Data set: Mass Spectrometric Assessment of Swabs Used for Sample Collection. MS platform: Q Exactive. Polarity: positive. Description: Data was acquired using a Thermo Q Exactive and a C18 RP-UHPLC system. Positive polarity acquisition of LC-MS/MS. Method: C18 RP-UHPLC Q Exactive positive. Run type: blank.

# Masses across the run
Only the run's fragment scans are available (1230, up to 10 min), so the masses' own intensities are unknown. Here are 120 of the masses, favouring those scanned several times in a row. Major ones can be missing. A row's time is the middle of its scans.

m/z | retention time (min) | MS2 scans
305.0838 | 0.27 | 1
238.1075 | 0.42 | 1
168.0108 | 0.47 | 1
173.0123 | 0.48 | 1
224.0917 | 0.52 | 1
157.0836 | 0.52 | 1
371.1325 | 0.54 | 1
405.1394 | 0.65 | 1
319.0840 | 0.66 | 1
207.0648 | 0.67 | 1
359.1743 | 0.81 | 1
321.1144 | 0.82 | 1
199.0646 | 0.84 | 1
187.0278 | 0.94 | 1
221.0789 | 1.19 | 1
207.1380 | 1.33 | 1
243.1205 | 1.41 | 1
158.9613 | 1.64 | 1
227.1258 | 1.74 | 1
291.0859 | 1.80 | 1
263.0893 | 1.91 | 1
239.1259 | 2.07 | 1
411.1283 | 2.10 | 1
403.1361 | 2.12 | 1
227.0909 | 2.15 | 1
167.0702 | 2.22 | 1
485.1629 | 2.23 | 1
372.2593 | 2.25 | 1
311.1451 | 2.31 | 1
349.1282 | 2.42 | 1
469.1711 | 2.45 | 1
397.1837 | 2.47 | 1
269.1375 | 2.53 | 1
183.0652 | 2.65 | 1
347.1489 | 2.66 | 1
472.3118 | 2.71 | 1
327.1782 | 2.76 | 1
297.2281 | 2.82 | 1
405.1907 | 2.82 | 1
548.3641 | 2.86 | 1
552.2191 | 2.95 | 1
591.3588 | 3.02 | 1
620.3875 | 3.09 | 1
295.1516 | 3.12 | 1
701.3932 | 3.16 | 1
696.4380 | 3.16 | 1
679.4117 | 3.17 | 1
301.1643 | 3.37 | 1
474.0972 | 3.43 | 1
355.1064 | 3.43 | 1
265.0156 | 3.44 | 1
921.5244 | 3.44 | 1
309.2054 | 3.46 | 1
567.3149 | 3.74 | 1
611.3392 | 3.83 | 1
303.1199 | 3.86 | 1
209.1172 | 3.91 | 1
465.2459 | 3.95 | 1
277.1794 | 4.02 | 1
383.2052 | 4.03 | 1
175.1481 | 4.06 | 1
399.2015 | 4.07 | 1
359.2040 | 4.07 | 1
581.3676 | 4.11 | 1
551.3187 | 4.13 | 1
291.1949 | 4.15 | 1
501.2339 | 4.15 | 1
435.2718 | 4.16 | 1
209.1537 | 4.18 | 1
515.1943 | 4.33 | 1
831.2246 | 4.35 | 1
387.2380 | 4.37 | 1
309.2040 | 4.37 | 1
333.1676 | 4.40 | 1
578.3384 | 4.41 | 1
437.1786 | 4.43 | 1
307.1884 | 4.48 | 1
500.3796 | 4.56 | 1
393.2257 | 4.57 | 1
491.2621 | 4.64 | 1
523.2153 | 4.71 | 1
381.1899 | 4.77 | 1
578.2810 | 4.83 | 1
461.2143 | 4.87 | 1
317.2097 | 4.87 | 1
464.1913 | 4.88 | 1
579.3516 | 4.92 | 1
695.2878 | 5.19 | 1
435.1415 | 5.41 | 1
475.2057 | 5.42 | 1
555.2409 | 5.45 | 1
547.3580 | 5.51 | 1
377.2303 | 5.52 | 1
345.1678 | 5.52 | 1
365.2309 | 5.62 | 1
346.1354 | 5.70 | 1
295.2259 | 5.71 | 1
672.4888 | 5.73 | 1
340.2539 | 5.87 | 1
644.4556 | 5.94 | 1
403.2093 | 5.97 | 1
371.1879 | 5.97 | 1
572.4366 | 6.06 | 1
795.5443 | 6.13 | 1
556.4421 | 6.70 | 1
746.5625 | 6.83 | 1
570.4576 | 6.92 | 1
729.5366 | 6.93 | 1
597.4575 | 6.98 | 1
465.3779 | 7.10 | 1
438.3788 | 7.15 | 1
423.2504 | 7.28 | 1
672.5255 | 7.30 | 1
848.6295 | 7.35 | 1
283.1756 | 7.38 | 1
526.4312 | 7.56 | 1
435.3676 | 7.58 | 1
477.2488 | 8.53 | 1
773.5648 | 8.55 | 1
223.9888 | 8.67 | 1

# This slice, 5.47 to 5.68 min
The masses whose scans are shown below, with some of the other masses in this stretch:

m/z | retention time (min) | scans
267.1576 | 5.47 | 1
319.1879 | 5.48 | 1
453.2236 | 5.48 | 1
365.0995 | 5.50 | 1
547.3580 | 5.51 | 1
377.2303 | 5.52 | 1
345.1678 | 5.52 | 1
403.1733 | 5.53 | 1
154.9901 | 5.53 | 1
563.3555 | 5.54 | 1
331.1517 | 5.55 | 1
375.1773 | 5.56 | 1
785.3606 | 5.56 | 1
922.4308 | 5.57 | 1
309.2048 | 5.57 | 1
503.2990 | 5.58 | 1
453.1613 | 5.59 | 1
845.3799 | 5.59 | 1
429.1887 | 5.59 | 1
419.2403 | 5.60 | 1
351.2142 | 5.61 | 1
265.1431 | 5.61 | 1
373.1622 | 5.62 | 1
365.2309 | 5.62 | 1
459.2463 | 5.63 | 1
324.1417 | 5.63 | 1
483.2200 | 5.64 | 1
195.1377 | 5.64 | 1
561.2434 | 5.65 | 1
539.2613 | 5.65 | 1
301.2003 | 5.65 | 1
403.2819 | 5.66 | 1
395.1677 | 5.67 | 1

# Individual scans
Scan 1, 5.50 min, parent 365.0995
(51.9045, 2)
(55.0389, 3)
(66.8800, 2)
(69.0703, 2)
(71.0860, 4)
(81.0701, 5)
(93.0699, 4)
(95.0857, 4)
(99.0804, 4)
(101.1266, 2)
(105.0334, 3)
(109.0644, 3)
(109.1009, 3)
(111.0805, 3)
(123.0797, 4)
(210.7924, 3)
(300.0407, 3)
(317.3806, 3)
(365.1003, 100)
Tentative composition C19H18NaO6+. (p = 0.81).
Ranked candidates for C19H18O6 [M+Na]+: COc1cc(C(=O)C=Cc2ccc(C(=O)O)cc2)cc(OC)c1OC (0.17); 2-[bis(4-methoxyphenyl)methylidene]butanedioic acid, COc1ccc(C(=C(CC(=O)O)C(=O)O)c2ccc(OC)cc2)cc1 (0.08); COc1cc(OC)c(C(=O)C=Cc2cccc(C(=O)O)c2)c(OC)c1 (0.06); something else (0.69)
Peak assignments: 365.1003: C19H18NaO6+ (precursor); 123.0797: C8H11O+; 111.0805: C7H11O+; 109.1009: C8H13+; 109.0644: C7H9O+; 105.0334: C7H5O+; 99.0804: C6H11O+; 95.0857: C7H11+; 93.0699: C7H9+; 81.0701: C6H9+; 71.0860: C5H11+; 69.0703: C5H9+

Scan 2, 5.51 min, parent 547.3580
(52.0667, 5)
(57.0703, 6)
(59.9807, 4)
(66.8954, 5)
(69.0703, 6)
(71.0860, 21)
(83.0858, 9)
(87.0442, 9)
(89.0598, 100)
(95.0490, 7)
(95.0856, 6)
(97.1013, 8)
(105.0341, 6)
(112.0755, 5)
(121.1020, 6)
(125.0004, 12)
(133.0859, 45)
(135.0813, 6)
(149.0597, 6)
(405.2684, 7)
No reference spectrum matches. No confident formula. Fragments with one fitting formula: 133.0859 C6H13O3+, 97.1013 C7H13+, 95.0856 C7H11+, 95.0490 C6H7O+, 89.0598 C4H9O2+, 87.0442 C4H7O2+, 83.0858 C6H11+, 71.0860 C5H11+, 69.0703 C5H9+, 57.0703 C4H9+.

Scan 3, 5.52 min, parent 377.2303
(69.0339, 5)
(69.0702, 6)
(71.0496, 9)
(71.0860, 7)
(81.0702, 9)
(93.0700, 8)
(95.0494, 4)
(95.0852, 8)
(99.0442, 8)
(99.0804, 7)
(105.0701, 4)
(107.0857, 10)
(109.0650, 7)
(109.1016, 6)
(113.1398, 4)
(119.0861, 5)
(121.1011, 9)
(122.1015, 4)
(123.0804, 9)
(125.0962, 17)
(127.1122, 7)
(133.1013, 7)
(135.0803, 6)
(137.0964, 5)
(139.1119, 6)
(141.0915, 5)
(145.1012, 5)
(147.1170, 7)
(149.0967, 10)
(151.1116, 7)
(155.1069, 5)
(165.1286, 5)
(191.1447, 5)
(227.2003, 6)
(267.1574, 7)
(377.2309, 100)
Tentative composition C22H33O5+. This scan alone may not settle the call. (p = 0.81).
Peak assignments: 377.2309: C22H33O5+ (precursor); 227.2003: C14H27O2+; 155.1069: C9H15O2+; 151.1116: C10H15O+; 149.0967: C10H13O+; 147.1170: C11H15+; 145.1012: C11H13+; 141.0915: C8H13O2+; 139.1119: C9H15O+; 137.0964: C9H13O+; 135.0803: C9H11O+; 133.1013: C10H13+; 127.1122: C8H15O+; 125.0962: C8H13O+; 123.0804: C8H11O+; 121.1011: C9H13+; 119.0861: C9H11+; 109.1016: C8H13+; 109.0650: C7H9O+; 107.0857: C8H11+; 105.0701: C8H9+; 99.0804: C6H11O+; 99.0442: C5H7O2+; 95.0852: C7H11+; 95.0494: C6H7O+; 93.0700: C7H9+; 81.0702: C6H9+; 71.0860: C5H11+; 71.0496: C4H7O+; 69.0702: C5H9+; 69.0339: C4H5O+

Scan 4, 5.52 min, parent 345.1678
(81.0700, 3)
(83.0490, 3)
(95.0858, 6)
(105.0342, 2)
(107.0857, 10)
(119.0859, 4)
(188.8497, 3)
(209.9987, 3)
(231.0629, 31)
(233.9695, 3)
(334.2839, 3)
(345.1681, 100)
C18H26NaO5+; most likely C18H26O5 as [M+Na]+. No structure assigned. (p = 0.74).
Peak assignments: 345.1681: C18H26NaO5+ (precursor); 231.0629: C11H12NaO4+; 119.0859: C9H11+; 107.0857: C8H11+; 105.0342: C7H5O+; 95.0858: C7H11+; 83.0490: C5H7O+; 81.0700: C6H9+

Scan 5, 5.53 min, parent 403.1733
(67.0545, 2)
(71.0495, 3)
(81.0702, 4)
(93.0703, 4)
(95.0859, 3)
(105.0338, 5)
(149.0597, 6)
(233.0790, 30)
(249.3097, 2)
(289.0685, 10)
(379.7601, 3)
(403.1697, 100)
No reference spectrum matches. Candidate ion formulas, none certain: C20H28NaO7+ 0.18. Fragments with one fitting formula: 95.0859 C7H11+, 93.0703 C7H9+, 81.0702 C6H9+, 71.0495 C4H7O+, 67.0545 C5H7+.

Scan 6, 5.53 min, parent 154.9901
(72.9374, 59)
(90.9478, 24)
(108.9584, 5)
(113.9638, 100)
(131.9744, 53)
Likely inorganic or metal-containing ion. (p = 0.80)

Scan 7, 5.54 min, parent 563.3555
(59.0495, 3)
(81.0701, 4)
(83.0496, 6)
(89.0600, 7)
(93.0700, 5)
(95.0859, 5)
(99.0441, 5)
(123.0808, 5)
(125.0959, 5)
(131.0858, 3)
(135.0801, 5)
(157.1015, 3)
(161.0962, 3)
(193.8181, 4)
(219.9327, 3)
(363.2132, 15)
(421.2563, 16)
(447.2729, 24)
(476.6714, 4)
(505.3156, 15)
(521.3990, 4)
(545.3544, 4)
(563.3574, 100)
Tentative composition C30H52NaO8+. (p = 0.69).
Peak assignments: 563.3574: C30H52NaO8+ (precursor); 447.2729: C24H40NaO6+; 421.2563: C22H38NaO6+; 363.2132: C19H32NaO5+; 161.0962: C11H13O+; 157.1015: C12H13+; 135.0801: C9H11O+; 131.0858: C10H11+; 125.0959: C8H13O+; 123.0808: C8H11O+; 99.0441: C5H7O2+; 95.0859: C7H11+; 93.0700: C7H9+; 83.0496: C5H7O+; 81.0701: C6H9+; 59.0495: C3H7O+

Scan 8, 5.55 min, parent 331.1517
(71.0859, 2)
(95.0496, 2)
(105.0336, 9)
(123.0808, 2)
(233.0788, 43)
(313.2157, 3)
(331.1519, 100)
C17H24NaO5+; most likely C17H24O5 as [M+Na]+. No structure assigned. (p = 0.76).
Peak assignments: 331.1519: C17H24NaO5+ (precursor); 233.0788: C11H14NaO4+ (C6H10O lost); 123.0808: C8H11O+; 105.0336: C7H5O+; 95.0496: C6H7O+; 71.0859: C5H11+

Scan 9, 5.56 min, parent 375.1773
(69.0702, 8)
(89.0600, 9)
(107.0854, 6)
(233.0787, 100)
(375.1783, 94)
Tentative composition C19H28NaO6+. (p = 0.65).
Peak assignments: 375.1783: C19H28NaO6+ (precursor); 233.0787: C11H14NaO4+; 107.0854: C8H11+; 89.0600: C4H9O2+; 69.0702: C5H9+

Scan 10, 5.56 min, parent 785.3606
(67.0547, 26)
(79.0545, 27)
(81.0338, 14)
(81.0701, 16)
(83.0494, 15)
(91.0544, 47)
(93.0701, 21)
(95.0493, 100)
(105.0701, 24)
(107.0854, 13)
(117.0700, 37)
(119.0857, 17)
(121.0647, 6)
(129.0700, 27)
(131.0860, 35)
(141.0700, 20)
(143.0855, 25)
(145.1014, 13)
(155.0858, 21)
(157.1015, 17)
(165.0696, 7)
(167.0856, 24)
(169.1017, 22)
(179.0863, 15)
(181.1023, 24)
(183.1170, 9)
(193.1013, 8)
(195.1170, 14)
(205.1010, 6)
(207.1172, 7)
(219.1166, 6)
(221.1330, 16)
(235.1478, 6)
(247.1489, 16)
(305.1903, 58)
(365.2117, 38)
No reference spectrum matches. No confident formula. Fragments with one fitting formula: 169.1017 C13H13+, 157.1015 C12H13+, 155.0858 C12H11+, 145.1014 C11H13+, 143.0855 C11H11+, 141.0700 C11H9+, 131.0860 C10H11+, 129.0700 C10H9+, 121.0647 C8H9O+, 119.0857 C9H11+, 117.0700 C9H9+, 107.0854 C8H11+, 105.0701 C8H9+, 95.0493 C6H7O+, 93.0701 C7H9+, 91.0544 C7H7+, 83.0494 C5H7O+, 81.0701 C6H9+, 81.0338 C5H5O+, 79.0545 C6H7+, 67.0547 C5H7+.

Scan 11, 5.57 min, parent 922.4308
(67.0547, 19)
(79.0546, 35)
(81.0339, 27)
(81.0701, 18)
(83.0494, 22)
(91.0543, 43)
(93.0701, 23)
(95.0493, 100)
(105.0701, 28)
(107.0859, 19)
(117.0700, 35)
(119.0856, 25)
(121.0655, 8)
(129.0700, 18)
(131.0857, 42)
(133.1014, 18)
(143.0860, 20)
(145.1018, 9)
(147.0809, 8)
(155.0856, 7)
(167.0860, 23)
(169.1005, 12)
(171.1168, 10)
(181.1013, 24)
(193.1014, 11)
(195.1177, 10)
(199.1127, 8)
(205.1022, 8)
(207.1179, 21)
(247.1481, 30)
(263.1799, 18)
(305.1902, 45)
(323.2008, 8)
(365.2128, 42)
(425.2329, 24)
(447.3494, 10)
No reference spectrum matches. No confident formula. Fragments with one fitting formula: 171.1168 C13H15+, 155.0856 C12H11+, 145.1018 C11H13+, 143.0860 C11H11+, 133.1014 C10H13+, 131.0857 C10H11+, 129.0700 C10H9+, 121.0655 C8H9O+, 119.0856 C9H11+, 117.0700 C9H9+, 107.0859 C8H11+, 105.0701 C8H9+, 95.0493 C6H7O+, 93.0701 C7H9+, 91.0543 C7H7+, 83.0494 C5H7O+, 81.0701 C6H9+, 81.0339 C5H5O+, 79.0546 C6H7+, 67.0547 C5H7+.

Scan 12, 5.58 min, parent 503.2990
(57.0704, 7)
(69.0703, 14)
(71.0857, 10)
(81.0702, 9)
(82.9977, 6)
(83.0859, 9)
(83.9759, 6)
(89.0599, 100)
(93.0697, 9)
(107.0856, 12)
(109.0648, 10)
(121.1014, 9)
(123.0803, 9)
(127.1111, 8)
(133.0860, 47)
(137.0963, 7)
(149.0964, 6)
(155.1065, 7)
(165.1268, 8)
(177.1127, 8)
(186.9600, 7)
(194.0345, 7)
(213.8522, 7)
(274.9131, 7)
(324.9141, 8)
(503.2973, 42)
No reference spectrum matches. Candidate ion formulas, none certain: C29H43O7+ 0.55. Assuming C29H43O7+: peaks explained: 165.1268 C11H17O+, 155.1065 C9H15O2+, 149.0964 C10H13O+, 137.0963 C9H13O+, 127.1111 C8H15O+, 123.0803 C8H11O+, 121.1014 C9H13+, 109.0648 C7H9O+, 107.0856 C8H11+, 93.0697 C7H9+, 83.0859 C6H11+, 81.0702 C6H9+, 71.0857 C5H11+, 69.0703 C5H9+, 57.0704 C4H9+.

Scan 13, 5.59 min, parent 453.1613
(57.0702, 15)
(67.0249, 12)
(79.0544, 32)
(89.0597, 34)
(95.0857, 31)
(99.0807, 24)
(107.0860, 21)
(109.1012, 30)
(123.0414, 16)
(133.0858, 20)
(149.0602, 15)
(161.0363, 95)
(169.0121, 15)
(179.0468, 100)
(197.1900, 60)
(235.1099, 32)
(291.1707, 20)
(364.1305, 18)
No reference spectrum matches. No confident formula. Fragments with one fitting formula: 133.0858 C6H13O3+, 109.1012 C8H13+, 107.0860 C8H11+, 99.0807 C6H11O+, 95.0857 C7H11+, 89.0597 C4H9O2+, 79.0544 C6H7+, 57.0702 C4H9+.

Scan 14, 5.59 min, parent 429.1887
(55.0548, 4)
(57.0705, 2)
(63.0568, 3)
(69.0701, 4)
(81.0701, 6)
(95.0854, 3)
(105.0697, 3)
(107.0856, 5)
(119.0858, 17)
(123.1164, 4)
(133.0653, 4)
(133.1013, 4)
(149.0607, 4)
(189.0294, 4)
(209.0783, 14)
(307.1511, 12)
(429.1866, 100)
Tentative composition C22H30NaO7+. (p = 0.81).
Peak assignments: 429.1866: C22H30NaO7+ (precursor); 307.1511: C15H24NaO5+; 209.0783: C9H14NaO4+; 149.0607: C9H9O2+; 133.1013: C10H13+; 133.0653: C9H9O+; 123.1164: C9H15+; 119.0858: C9H11+; 107.0856: C8H11+; 105.0697: C8H9+; 95.0854: C7H11+; 81.0701: C6H9+; 69.0701: C5H9+; 57.0705: C4H9+; 55.0548: C4H7+

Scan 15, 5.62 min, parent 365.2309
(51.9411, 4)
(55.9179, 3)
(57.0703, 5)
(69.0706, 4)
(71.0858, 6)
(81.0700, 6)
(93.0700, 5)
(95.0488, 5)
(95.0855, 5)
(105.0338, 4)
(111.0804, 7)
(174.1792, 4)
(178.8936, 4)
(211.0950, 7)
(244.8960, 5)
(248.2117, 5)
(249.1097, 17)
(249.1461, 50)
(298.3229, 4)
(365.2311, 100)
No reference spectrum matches. No confident formula. Fragments with one fitting formula: 111.0804 C7H11O+, 95.0855 C7H11+, 93.0700 C7H9+, 81.0700 C6H9+, 71.0858 C5H11+, 69.0706 C5H9+, 57.0703 C4H9+.

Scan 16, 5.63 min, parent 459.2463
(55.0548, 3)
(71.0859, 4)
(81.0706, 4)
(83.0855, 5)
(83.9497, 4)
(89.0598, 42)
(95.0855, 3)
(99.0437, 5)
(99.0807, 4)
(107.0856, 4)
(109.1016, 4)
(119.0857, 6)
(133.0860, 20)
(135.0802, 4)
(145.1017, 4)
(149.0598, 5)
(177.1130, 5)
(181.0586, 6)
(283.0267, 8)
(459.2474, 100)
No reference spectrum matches. Candidate ion formulas, none certain: C23H36N2NaO6+ 0.23. Fragments with one fitting formula: 145.1017 C11H13+, 133.0860 C6H13O3+, 119.0857 C9H11+, 109.1016 C8H13+, 107.0856 C8H11+, 99.0807 C6H11O+, 95.0855 C7H11+, 89.0598 C4H9O2+, 83.0855 C6H11+, 81.0706 C6H9+, 71.0859 C5H11+, 55.0548 C4H7+.

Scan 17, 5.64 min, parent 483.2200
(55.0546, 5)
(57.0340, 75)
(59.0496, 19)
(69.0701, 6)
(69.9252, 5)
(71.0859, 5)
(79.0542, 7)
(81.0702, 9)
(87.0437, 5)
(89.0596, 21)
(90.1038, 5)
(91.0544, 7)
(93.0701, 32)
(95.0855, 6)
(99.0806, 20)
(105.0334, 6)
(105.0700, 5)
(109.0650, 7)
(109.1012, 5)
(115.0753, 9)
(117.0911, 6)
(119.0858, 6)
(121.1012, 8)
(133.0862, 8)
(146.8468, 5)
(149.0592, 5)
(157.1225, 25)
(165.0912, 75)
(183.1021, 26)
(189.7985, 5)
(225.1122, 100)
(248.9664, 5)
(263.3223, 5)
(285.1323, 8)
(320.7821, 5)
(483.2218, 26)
Tentative composition C22H36NaO10+. This ion alone may not settle the call. (p = 0.66).
Peak assignments: 483.2218: C22H36NaO10+ (precursor); 225.1122: C12H17O4+; 183.1021: C10H15O3+; 165.0912: C10H13O2+; 157.1225: C9H17O2+; 149.0592: C9H9O2+; 133.0862: C6H13O3+; 121.1012: C9H13+; 119.0858: C9H11+; 117.0911: C6H13O2+; 115.0753: C6H11O2+; 109.1012: C8H13+; 109.0650: C7H9O+; 105.0700: C8H9+; 105.0334: C7H5O+; 99.0806: C6H11O+; 95.0855: C7H11+; 93.0701: C7H9+; 91.0544: C7H7+; 89.0596: C4H9O2+; 87.0437: C4H7O2+; 81.0702: C6H9+; 79.0542: C6H7+; 71.0859: C5H11+; 69.0701: C5H9+; 59.0496: C3H7O+; 57.0340: C3H5O+; 55.0546: C4H7+

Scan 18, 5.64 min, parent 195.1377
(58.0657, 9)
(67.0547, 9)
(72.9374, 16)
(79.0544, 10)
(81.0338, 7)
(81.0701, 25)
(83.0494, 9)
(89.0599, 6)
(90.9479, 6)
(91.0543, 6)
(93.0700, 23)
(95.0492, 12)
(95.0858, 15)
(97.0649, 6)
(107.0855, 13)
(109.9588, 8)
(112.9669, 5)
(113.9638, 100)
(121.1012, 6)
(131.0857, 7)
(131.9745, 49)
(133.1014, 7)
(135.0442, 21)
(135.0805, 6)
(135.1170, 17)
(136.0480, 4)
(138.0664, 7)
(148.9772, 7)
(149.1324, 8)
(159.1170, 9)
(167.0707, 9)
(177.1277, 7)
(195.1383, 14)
Composition C12H19O2+; not identified further.

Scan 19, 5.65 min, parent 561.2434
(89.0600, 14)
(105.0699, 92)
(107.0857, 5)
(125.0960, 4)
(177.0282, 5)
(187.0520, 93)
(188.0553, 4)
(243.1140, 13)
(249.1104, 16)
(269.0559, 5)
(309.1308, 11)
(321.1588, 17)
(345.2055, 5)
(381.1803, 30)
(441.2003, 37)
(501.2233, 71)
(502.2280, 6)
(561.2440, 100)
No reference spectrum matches. No confident formula. Precursor loses C2H4O2 to 501.2233, C6H12O6 to 381.1803. Fragments with one fitting formula: 107.0857 C8H11+, 105.0699 C8H9+, 89.0600 C4H9O2+.

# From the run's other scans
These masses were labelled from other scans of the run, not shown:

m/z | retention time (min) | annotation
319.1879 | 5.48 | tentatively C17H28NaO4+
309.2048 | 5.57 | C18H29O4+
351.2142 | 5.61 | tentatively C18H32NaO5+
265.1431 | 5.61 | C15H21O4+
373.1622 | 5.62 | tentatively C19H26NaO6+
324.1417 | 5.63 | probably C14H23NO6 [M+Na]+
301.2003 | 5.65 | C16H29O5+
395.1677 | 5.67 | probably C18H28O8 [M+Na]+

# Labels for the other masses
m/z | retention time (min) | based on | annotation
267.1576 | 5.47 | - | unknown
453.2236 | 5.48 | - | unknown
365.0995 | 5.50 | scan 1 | tentatively C19H18NaO6+
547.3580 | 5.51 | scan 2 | unknown
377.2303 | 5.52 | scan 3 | tentatively C22H33O5+
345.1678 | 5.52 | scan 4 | probably C18H26O5 [M+Na]+
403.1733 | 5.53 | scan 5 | unknown
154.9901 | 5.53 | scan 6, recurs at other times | probably an inorganic or metal-containing ion (perhaps background, or a peak's tail)
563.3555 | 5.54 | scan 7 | tentatively C30H52NaO8+
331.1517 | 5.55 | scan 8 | probably C17H24O5 [M+Na]+
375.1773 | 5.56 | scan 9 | tentatively C19H28NaO6+
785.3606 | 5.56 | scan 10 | unknown
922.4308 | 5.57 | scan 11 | unknown
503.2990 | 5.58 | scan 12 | unknown
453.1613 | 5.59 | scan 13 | unknown
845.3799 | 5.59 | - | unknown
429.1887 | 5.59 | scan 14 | tentatively C22H30NaO7+
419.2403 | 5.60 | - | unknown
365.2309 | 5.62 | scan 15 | unknown
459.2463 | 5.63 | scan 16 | unknown
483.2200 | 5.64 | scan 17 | tentatively C22H36NaO10+
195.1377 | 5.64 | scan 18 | probably C12H19O2+
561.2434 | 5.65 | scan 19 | unknown
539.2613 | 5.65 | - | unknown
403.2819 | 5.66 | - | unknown